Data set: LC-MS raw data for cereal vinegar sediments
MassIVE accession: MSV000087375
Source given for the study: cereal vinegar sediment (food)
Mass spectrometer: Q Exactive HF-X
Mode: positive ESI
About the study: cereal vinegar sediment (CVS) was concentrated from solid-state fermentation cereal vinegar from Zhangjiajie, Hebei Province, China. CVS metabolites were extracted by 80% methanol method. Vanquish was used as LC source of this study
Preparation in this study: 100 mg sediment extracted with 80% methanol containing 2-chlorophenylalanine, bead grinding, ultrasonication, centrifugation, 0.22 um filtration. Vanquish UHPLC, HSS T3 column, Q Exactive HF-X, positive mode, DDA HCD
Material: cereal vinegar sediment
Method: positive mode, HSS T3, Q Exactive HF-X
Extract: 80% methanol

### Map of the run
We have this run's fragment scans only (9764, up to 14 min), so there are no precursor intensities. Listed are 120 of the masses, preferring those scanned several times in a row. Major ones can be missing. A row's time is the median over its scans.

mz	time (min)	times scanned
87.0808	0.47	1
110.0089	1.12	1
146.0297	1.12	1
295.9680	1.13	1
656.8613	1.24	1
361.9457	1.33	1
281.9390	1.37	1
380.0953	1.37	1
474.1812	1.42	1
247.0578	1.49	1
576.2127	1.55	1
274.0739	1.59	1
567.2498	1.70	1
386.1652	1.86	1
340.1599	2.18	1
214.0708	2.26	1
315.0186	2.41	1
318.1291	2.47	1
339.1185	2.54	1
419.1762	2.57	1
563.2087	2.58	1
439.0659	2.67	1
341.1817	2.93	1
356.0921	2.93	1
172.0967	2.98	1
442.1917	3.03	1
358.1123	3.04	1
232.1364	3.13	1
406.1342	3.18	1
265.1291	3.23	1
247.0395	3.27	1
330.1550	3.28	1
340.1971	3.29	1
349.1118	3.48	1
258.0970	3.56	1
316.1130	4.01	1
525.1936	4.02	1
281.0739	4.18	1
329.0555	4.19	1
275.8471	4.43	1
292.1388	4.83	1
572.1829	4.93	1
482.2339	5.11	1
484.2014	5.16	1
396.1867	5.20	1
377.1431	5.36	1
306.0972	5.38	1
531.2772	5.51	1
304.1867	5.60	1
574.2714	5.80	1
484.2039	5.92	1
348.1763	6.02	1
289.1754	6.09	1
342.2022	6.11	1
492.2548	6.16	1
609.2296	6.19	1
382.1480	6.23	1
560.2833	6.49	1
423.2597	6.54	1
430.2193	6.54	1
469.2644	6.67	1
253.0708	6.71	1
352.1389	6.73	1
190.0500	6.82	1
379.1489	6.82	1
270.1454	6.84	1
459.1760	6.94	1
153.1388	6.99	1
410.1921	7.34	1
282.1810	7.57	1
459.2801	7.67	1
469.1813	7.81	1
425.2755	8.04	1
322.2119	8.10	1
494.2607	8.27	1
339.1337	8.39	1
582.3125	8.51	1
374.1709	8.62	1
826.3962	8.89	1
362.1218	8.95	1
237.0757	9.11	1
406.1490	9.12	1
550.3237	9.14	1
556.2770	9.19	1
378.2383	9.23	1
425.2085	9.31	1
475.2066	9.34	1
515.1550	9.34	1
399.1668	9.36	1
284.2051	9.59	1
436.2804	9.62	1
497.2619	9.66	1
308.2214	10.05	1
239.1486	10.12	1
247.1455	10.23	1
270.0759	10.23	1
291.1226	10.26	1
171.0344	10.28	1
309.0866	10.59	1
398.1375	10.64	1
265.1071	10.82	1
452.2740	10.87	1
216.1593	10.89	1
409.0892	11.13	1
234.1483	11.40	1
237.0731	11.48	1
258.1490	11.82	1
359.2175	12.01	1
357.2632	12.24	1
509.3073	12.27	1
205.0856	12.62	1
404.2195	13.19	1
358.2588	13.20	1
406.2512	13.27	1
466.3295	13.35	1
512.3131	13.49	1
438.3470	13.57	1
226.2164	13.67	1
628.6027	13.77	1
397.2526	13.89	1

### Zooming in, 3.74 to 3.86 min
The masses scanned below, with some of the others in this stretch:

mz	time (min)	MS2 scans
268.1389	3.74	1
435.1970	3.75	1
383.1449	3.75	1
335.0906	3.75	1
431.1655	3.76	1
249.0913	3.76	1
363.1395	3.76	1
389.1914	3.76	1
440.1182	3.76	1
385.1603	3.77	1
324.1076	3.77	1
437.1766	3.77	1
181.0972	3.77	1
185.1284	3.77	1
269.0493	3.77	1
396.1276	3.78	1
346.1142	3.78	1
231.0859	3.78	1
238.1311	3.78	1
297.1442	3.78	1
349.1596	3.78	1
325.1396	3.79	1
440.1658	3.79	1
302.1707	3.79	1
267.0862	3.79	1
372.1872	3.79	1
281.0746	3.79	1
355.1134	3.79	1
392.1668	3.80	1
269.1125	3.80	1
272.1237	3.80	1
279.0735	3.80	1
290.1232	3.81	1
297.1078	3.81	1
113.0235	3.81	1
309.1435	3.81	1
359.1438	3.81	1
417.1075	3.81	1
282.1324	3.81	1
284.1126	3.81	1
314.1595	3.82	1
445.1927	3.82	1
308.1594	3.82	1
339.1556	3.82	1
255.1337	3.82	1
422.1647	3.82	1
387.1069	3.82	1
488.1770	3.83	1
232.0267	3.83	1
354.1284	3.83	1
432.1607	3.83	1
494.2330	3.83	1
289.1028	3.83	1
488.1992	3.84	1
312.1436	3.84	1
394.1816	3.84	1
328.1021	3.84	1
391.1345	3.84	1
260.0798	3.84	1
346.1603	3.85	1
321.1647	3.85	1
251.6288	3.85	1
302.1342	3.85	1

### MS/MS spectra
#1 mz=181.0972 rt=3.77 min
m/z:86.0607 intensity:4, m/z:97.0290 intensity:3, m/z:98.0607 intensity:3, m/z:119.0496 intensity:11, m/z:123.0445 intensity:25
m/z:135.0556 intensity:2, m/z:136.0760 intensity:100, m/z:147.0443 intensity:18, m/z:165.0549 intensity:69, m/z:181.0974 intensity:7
Composition C9H13N2O2+; not identified further. Estimated probability 1.00.
Peaks: 181.0974 = precursor; 136.0760 = C8H10NO+ (loss of CH3NO); 123.0445 = C7H7O2+ (loss of C2H6N2); 119.0496 = C8H7O+ (loss of CH6N2O); 86.0607 = C4H8NO+ (loss of C5H5NO)

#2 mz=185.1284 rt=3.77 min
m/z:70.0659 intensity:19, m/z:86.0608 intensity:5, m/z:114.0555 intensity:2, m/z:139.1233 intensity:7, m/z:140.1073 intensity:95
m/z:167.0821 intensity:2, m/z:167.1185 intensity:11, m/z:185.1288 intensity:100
Composition C9H17N2O2+; not identified further. Estimated probability 1.00.
Peaks: 185.1288 = precursor; 167.1185 = C9H15N2O+ (loss of H2O); 140.1073 = C8H14NO+ (loss of CH3NO); 139.1233 = C8H15N2+ (loss of CH2O2); 86.0608 = C4H8NO+ (loss of C5H9NO); 70.0659 = C4H8N+

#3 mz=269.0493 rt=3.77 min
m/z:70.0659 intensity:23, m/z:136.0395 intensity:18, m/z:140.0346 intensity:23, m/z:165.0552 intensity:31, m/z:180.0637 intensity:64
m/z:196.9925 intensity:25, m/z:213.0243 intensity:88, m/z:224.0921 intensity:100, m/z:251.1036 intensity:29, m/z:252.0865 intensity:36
Unknown.

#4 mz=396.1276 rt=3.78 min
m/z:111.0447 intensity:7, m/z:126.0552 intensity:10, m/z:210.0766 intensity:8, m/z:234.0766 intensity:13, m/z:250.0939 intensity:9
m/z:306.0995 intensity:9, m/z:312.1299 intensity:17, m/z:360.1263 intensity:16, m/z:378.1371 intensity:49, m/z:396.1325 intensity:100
Losses from the precursor: C6H10O5 to 234.0766. Fragments with one fitting formula: 126.0552 C6H8NO2+, 111.0447 C6H7O2+.

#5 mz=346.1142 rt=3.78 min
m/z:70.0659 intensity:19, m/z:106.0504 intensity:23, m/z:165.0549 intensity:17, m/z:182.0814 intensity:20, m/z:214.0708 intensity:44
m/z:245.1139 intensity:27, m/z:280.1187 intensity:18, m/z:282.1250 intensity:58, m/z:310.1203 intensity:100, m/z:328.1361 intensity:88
Probably not a sample metabolite as such: calcium adduct ion, CaC17H24NO2S+. Estimated probability 0.51.

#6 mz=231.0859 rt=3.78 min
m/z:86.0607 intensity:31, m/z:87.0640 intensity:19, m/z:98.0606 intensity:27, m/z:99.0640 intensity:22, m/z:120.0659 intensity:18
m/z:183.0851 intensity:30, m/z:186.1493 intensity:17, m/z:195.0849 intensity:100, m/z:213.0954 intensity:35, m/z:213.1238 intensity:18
Fragments with one fitting formula: 120.0659 C4H10NO3+, 98.0606 C5H8NO+, 86.0607 C4H8NO+.

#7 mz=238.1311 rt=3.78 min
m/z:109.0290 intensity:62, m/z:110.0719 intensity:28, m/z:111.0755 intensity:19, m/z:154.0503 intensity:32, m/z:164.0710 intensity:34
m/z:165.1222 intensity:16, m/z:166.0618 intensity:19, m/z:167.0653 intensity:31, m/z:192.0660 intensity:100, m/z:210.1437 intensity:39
Fragments with one fitting formula: 110.0719 C5H8N3+. Possible markers: 110.0719 (histidine immonium).

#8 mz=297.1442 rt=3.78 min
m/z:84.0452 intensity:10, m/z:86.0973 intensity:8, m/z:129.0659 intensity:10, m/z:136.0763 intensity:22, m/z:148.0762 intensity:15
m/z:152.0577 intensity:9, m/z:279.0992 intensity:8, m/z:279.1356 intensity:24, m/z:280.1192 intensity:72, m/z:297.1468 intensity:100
Ion formula probably C14H21N2O5+. Estimated probability 0.84.
Peaks: 297.1468 = precursor; 280.1192 = C14H18NO5+ (loss of NH3); 279.1356 = C14H19N2O4+ (loss of H2O); 148.0762 = C9H10NO+; 136.0763 = C8H10NO+; 129.0659 = C5H9N2O2+; 86.0973 = C5H12N+; 84.0452 = C4H6NO+

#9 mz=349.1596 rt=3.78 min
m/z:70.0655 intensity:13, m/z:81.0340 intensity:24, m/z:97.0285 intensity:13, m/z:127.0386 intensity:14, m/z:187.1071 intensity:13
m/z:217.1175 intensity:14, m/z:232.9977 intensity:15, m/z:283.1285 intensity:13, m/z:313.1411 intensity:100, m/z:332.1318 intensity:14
Ion formula probably C14H25N2O8+. This ion alone may not settle the call. Estimated probability 0.68.
Peaks: 313.1411 = C14H21N2O6+ (loss of 2 H2O); 127.0386 = C6H7O3+; 97.0285 = C5H5O2+; 81.0340 = C5H5O+; 70.0655 = C4H8N+

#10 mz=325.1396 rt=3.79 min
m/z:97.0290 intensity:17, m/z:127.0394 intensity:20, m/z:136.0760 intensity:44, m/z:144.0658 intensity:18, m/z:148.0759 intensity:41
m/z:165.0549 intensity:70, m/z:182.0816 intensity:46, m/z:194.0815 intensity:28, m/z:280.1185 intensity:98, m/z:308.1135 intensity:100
Composition C15H21N2O6+; not identified further. Estimated probability 0.99. Likely class: Carboxylic acids and derivatives.
Peaks: 308.1135 = C15H18NO6+ (loss of NH3); 280.1185 = C14H18NO5+ (loss of CH3NO); 194.0815 = C10H12NO3+; 182.0816 = C9H12NO3+; 165.0549 = C9H9O3+; 148.0759 = C9H10NO+; 144.0658 = C6H10NO3+; 136.0760 = C8H10NO+; 127.0394 = C6H7O3+; 97.0290 = C5H5O2+

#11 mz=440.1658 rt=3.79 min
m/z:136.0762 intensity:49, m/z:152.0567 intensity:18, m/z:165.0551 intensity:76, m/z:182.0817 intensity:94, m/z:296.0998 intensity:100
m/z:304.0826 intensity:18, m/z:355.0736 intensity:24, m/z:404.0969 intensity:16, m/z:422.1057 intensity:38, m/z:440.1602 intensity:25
C19H26N3O9+; most likely C19H25N3O9 as [M+H]+. No structure assigned. Estimated probability 0.72.
Peaks: 304.0826 = C15H14NO6+; 296.0998 = C10H18NO9+; 182.0817 = C9H12NO3+; 165.0551 = C9H9O3+; 152.0567 = C4H10NO5+; 136.0762 = C8H10NO+

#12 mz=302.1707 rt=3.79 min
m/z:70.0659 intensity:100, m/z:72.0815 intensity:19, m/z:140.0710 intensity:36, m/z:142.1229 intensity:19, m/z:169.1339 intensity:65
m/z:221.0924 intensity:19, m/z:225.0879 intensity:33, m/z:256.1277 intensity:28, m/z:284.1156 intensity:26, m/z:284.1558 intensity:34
Ranked ion formulas (unconfirmed): C13H24N3O5+, score 0.39. Fragments with one fitting formula: 142.1229 C8H16NO+, 140.0710 C7H10NO2+, 72.0815 C4H10N+, 70.0659 C4H8N+. Possible markers: 70.0659 (proline immonium).

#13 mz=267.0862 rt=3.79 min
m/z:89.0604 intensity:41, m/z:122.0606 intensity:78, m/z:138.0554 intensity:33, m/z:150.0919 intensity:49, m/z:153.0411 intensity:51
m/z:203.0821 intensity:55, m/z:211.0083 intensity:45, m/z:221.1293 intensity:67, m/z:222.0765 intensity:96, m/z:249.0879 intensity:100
Fragments with one fitting formula: 138.0554 C7H8NO2+, 122.0606 C7H8NO+, 89.0604 C4H9O2+. Possible markers: 89.0604 (polyethylene glycol unit).

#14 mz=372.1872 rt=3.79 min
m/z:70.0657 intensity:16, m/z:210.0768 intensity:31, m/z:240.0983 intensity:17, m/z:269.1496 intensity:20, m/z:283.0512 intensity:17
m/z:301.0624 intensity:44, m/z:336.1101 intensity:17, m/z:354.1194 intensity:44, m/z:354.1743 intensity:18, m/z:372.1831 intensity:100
Fragments with one fitting formula: 70.0657 C4H8N+. Possible markers: 70.0657 (proline immonium).

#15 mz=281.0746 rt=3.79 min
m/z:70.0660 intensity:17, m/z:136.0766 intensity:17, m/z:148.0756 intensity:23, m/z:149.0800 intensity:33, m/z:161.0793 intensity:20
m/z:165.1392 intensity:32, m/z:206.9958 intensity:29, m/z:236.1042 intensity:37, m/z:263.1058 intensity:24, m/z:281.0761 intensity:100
Ion formula probably C10H14N2NaO6+. This ion alone may not settle the call.

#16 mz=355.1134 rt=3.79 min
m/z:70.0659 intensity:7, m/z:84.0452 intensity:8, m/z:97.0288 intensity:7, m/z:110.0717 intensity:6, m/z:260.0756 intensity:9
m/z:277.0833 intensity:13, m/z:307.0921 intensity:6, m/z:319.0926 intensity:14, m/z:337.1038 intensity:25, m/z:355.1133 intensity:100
Losses from the precursor: H2O to 337.1038. Fragments with one fitting formula: 110.0717 C5H8N3+, 97.0288 C5H5O2+, 84.0452 C4H6NO+, 70.0659 C4H8N+. Possible markers: 110.0717 (histidine immonium), 84.0452 (glutamate or glutamine fragment), 70.0659 (proline immonium).

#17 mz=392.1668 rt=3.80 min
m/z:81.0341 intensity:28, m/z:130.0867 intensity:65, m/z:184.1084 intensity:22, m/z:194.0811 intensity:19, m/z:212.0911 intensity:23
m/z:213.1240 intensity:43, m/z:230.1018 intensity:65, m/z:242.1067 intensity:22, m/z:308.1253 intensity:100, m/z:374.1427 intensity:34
Fragments with one fitting formula: 130.0867 C6H12NO2+, 81.0341 C5H5O+.

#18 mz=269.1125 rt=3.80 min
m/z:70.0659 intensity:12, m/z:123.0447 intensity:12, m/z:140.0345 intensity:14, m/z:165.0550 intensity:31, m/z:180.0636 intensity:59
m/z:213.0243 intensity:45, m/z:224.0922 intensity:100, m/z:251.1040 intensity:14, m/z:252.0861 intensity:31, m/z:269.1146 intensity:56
C12H17N2O5+; most likely C12H16N2O5 as [M+H]+. No structure assigned. Estimated probability 0.97. Likely class: Carboxylic acids and derivatives.
Peaks: 269.1146 = precursor; 251.1040 = C12H15N2O4+ (loss of H2O); 224.0922 = C11H14NO4+ (loss of CH3NO); 165.0550 = C9H9O3+; 140.0345 = C6H6NO3+; 123.0447 = C7H7O2+; 70.0659 = C4H8N+

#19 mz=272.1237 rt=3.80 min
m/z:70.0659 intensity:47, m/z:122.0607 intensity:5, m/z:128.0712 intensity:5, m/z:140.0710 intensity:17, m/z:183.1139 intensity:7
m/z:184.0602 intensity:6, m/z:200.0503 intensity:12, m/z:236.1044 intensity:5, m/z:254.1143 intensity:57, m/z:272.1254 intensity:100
Composition C11H18N3O5+; not identified further. Estimated probability 0.97.
Peaks: 272.1254 = precursor; 254.1143 = C11H16N3O4+ (loss of H2O); 236.1044 = C11H14N3O3+ (loss of 2 H2O); 183.1139 = C9H15N2O2+ (loss of C2H3NO3); 140.0710 = C7H10NO2+; 128.0712 = C6H10NO2+; 122.0607 = C7H8NO+; 70.0659 = C4H8N+

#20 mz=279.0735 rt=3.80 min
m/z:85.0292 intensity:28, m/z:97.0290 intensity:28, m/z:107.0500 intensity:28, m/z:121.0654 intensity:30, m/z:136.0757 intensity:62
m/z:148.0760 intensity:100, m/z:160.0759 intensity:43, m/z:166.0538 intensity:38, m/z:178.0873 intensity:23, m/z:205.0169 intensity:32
Fragments with one fitting formula: 121.0654 C8H9O+, 107.0500 C7H7O+, 97.0290 C5H5O2+, 85.0292 C4H5O2+.

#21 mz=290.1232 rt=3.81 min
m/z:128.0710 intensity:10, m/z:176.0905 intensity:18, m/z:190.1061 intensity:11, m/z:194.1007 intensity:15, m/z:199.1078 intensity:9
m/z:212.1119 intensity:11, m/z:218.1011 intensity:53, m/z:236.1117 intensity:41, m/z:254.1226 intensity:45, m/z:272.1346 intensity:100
Ion formula probably C12H20NO7+.

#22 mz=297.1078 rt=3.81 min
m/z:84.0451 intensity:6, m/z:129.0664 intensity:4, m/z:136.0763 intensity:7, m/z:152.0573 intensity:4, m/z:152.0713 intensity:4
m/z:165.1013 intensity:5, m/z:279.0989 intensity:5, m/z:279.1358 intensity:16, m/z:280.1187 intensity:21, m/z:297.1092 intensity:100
Losses from the precursor: H2O to 279.0989. Fragments with one fitting formula: 152.0713 C8H10NO2+, 136.0763 C8H10NO+, 129.0664 C5H9N2O2+, 84.0451 C4H6NO+. Possible markers: 136.0763 (tyrosine immonium), 84.0451 (glutamate or glutamine fragment).

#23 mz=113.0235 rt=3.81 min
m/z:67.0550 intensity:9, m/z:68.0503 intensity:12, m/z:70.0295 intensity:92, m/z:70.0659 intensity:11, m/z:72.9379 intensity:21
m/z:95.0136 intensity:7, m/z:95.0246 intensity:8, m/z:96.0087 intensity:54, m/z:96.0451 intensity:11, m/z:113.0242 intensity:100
Fragments with one fitting formula: 95.0136 C5H3O2+.

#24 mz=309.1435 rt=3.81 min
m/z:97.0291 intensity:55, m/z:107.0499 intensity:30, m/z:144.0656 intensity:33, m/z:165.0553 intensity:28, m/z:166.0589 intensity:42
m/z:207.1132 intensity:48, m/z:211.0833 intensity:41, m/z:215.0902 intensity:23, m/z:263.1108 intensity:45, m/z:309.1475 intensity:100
Fragments with one fitting formula: 144.0656 C6H10NO3+, 107.0499 C7H7O+, 97.0291 C5H5O2+.

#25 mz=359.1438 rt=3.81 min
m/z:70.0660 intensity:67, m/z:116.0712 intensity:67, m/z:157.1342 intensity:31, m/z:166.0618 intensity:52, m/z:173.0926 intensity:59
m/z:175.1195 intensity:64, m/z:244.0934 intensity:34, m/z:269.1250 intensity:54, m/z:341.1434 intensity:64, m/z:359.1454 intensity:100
Fragments with one fitting formula: 173.0926 C7H13N2O3+, 157.1342 C8H17N2O+, 116.0712 C5H10NO2+, 70.0660 C4H8N+. Possible markers: 70.0660 (proline immonium).

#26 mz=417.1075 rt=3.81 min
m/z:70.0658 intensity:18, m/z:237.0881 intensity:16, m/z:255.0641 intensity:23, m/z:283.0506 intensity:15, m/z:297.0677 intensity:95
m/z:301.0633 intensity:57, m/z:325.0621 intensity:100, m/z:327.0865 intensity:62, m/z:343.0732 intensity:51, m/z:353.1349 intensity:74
Fragments with one fitting formula: 70.0658 C4H8N+. Possible markers: 70.0658 (proline immonium).

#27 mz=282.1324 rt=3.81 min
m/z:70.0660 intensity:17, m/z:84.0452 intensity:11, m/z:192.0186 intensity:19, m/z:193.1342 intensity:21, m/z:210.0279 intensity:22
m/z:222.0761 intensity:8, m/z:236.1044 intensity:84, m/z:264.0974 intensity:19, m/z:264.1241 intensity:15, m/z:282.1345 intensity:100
Ion formula probably C14H20NO5+. Estimated probability 0.84.
Peaks: 282.1345 = precursor; 264.1241 = C14H18NO4+ (loss of H2O); 236.1044 = C13H16O4+•; 222.0761 = C11H12NO4+ (loss of C3H8O); 84.0452 = C4H6NO+; 70.0660 = C4H8N+

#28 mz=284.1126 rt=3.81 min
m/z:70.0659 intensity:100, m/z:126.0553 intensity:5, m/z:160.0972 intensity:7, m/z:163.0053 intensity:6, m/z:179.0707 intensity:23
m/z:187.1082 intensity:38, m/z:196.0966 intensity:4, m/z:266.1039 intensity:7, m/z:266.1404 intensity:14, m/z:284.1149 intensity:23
Ion formula probably C13H18NO6+. Estimated probability 0.84.
Peaks: 284.1149 = precursor; 266.1039 = C13H16NO5+ (loss of H2O); 179.0707 = C10H11O3+; 160.0972 = C7H14NO3+; 126.0553 = C6H8NO2+; 70.0659 = C4H8N+

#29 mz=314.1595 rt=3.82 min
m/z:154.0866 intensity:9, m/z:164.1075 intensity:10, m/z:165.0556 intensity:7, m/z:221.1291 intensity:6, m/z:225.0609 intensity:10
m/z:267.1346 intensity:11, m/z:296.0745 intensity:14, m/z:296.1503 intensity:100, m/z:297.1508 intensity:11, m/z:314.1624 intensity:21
Ion formula probably C15H24NO6+. Estimated probability 0.56.
Peaks: 314.1624 = precursor; 296.1503 = C15H22NO5+ (loss of H2O); 165.0556 = C9H9O3+; 164.1075 = C10H14NO+; 154.0866 = C8H12NO2+

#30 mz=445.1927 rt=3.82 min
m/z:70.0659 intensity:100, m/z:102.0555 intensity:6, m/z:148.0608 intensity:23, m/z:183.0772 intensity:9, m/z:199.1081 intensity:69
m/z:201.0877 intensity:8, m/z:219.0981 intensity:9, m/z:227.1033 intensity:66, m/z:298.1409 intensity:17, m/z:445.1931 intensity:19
C18H29N4O9+; most likely C18H28N4O9 as [M+H]+. No structure assigned. Estimated probability 0.99. Likely class: Polypeptides.
Peaks: 445.1931 = precursor; 298.1409 = C13H20N3O5+; 227.1033 = C10H15N2O4+; 219.0981 = C8H15N2O5+; 201.0877 = C8H13N2O4+; 199.1081 = C9H15N2O3+; 183.0772 = C8H11N2O3+; 148.0608 = C5H10NO4+; 102.0555 = C4H8NO2+; 70.0659 = C4H8N+

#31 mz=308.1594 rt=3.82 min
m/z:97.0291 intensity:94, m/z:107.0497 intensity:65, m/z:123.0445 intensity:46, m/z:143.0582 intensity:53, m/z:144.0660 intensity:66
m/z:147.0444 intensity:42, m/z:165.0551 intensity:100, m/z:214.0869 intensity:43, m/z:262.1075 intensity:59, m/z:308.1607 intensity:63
Ranked ion formulas (unconfirmed): C15H22N3O4+, score 0.57. If right, neutral C15H21N3O4, [M+H]+. Assuming C15H22N3O4+: fragment formulas: 214.0869 C13H12NO2+, 165.0551 C9H9O3+, 147.0444 C9H7O2+, 144.0660 C6H10NO3+, 123.0445 C7H7O2+, 107.0497 C7H7O+, 97.0291 C5H5O2+.

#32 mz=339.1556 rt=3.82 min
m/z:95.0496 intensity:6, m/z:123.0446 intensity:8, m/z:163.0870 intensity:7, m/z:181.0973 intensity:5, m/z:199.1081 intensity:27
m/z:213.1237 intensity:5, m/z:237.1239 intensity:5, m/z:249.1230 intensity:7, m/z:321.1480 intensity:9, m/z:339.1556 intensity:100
Fragments with one fitting formula: 123.0446 C7H7O2+, 95.0496 C6H7O+.

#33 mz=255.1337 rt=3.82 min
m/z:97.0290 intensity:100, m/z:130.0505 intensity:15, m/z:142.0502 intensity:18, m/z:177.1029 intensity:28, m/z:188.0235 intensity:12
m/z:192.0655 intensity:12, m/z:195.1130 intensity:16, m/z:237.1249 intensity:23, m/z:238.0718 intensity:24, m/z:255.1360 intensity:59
Composition C12H19N2O4+; not identified further. Estimated probability 0.97.
Peaks: 255.1360 = precursor; 237.1249 = C12H17N2O3+ (loss of H2O); 195.1130 = C10H15N2O2+ (loss of C2H4O2); 192.0655 = C10H10NO3+; 177.1029 = C10H13N2O+ (loss of C2H6O3); 142.0502 = C6H8NO3+; 130.0505 = C5H8NO3+; 97.0290 = C5H5O2+

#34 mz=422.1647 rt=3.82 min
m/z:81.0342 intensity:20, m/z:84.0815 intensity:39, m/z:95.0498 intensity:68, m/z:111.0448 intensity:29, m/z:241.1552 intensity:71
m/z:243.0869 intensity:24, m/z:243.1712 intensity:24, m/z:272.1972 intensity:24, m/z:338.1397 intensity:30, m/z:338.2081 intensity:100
Fragments with one fitting formula: 111.0448 C6H7O2+, 95.0498 C6H7O+, 84.0815 C5H10N+, 81.0342 C5H5O+. Possible markers: 84.0815 (lysine or pipecolate immonium).

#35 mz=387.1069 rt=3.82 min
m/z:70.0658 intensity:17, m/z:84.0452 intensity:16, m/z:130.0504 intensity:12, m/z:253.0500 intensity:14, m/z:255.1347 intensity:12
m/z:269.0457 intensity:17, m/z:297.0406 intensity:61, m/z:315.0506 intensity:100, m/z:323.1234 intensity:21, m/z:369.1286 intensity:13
Fragments with one fitting formula: 130.0504 C5H8NO3+, 84.0452 C4H6NO+, 70.0658 C4H8N+. Possible markers: 84.0452 (glutamate or glutamine fragment), 70.0658 (proline immonium).

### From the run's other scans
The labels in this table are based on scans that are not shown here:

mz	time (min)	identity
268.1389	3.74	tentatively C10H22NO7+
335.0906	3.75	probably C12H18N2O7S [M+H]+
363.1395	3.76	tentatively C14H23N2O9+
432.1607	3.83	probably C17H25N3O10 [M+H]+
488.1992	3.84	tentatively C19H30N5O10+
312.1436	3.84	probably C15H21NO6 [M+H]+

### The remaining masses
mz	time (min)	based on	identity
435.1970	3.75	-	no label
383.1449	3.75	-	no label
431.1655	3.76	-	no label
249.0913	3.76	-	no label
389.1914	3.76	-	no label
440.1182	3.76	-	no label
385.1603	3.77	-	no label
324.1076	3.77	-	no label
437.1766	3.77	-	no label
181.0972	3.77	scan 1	C9H13N2O2+
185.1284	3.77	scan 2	C9H17N2O2+
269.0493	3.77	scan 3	no label
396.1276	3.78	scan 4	no label
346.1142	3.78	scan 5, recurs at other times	probably a calcium adduct ion (perhaps background, or a peak's tail)
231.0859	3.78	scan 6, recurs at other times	no label (perhaps background, or a peak's tail)
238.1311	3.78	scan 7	no label
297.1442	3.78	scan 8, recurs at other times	tentatively C14H21N2O5+ (perhaps background, or a peak's tail)
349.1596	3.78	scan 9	tentatively C14H25N2O8+
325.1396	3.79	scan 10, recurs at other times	C15H21N2O6+ (perhaps background, or a peak's tail)
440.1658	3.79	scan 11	probably C19H25N3O9 [M+H]+
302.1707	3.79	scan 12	no label
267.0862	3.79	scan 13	no label
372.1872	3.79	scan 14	no label
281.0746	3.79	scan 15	tentatively C10H14N2NaO6+
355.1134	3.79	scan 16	no label
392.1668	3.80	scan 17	no label
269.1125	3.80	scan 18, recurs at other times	probably C12H16N2O5 [M+H]+ (perhaps background, or a peak's tail)
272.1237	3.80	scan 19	C11H18N3O5+
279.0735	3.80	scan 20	no label
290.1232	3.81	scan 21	tentatively C12H20NO7+
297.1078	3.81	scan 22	no label
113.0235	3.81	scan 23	no label
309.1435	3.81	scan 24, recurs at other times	no label (perhaps background, or a peak's tail)
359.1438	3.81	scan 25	no label
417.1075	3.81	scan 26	no label
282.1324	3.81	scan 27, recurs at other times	tentatively C14H20NO5+ (perhaps background, or a peak's tail)
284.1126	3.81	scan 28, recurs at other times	tentatively C13H18NO6+ (perhaps background, or a peak's tail)
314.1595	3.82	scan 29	tentatively C15H24NO6+
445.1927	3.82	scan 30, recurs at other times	probably C18H28N4O9 [M+H]+ (perhaps background, or a peak's tail)
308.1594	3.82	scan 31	no label
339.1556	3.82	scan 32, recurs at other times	no label (perhaps background, or a peak's tail)
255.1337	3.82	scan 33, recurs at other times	C12H19N2O4+ (perhaps background, or a peak's tail)
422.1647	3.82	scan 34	no label
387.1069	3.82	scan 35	no label
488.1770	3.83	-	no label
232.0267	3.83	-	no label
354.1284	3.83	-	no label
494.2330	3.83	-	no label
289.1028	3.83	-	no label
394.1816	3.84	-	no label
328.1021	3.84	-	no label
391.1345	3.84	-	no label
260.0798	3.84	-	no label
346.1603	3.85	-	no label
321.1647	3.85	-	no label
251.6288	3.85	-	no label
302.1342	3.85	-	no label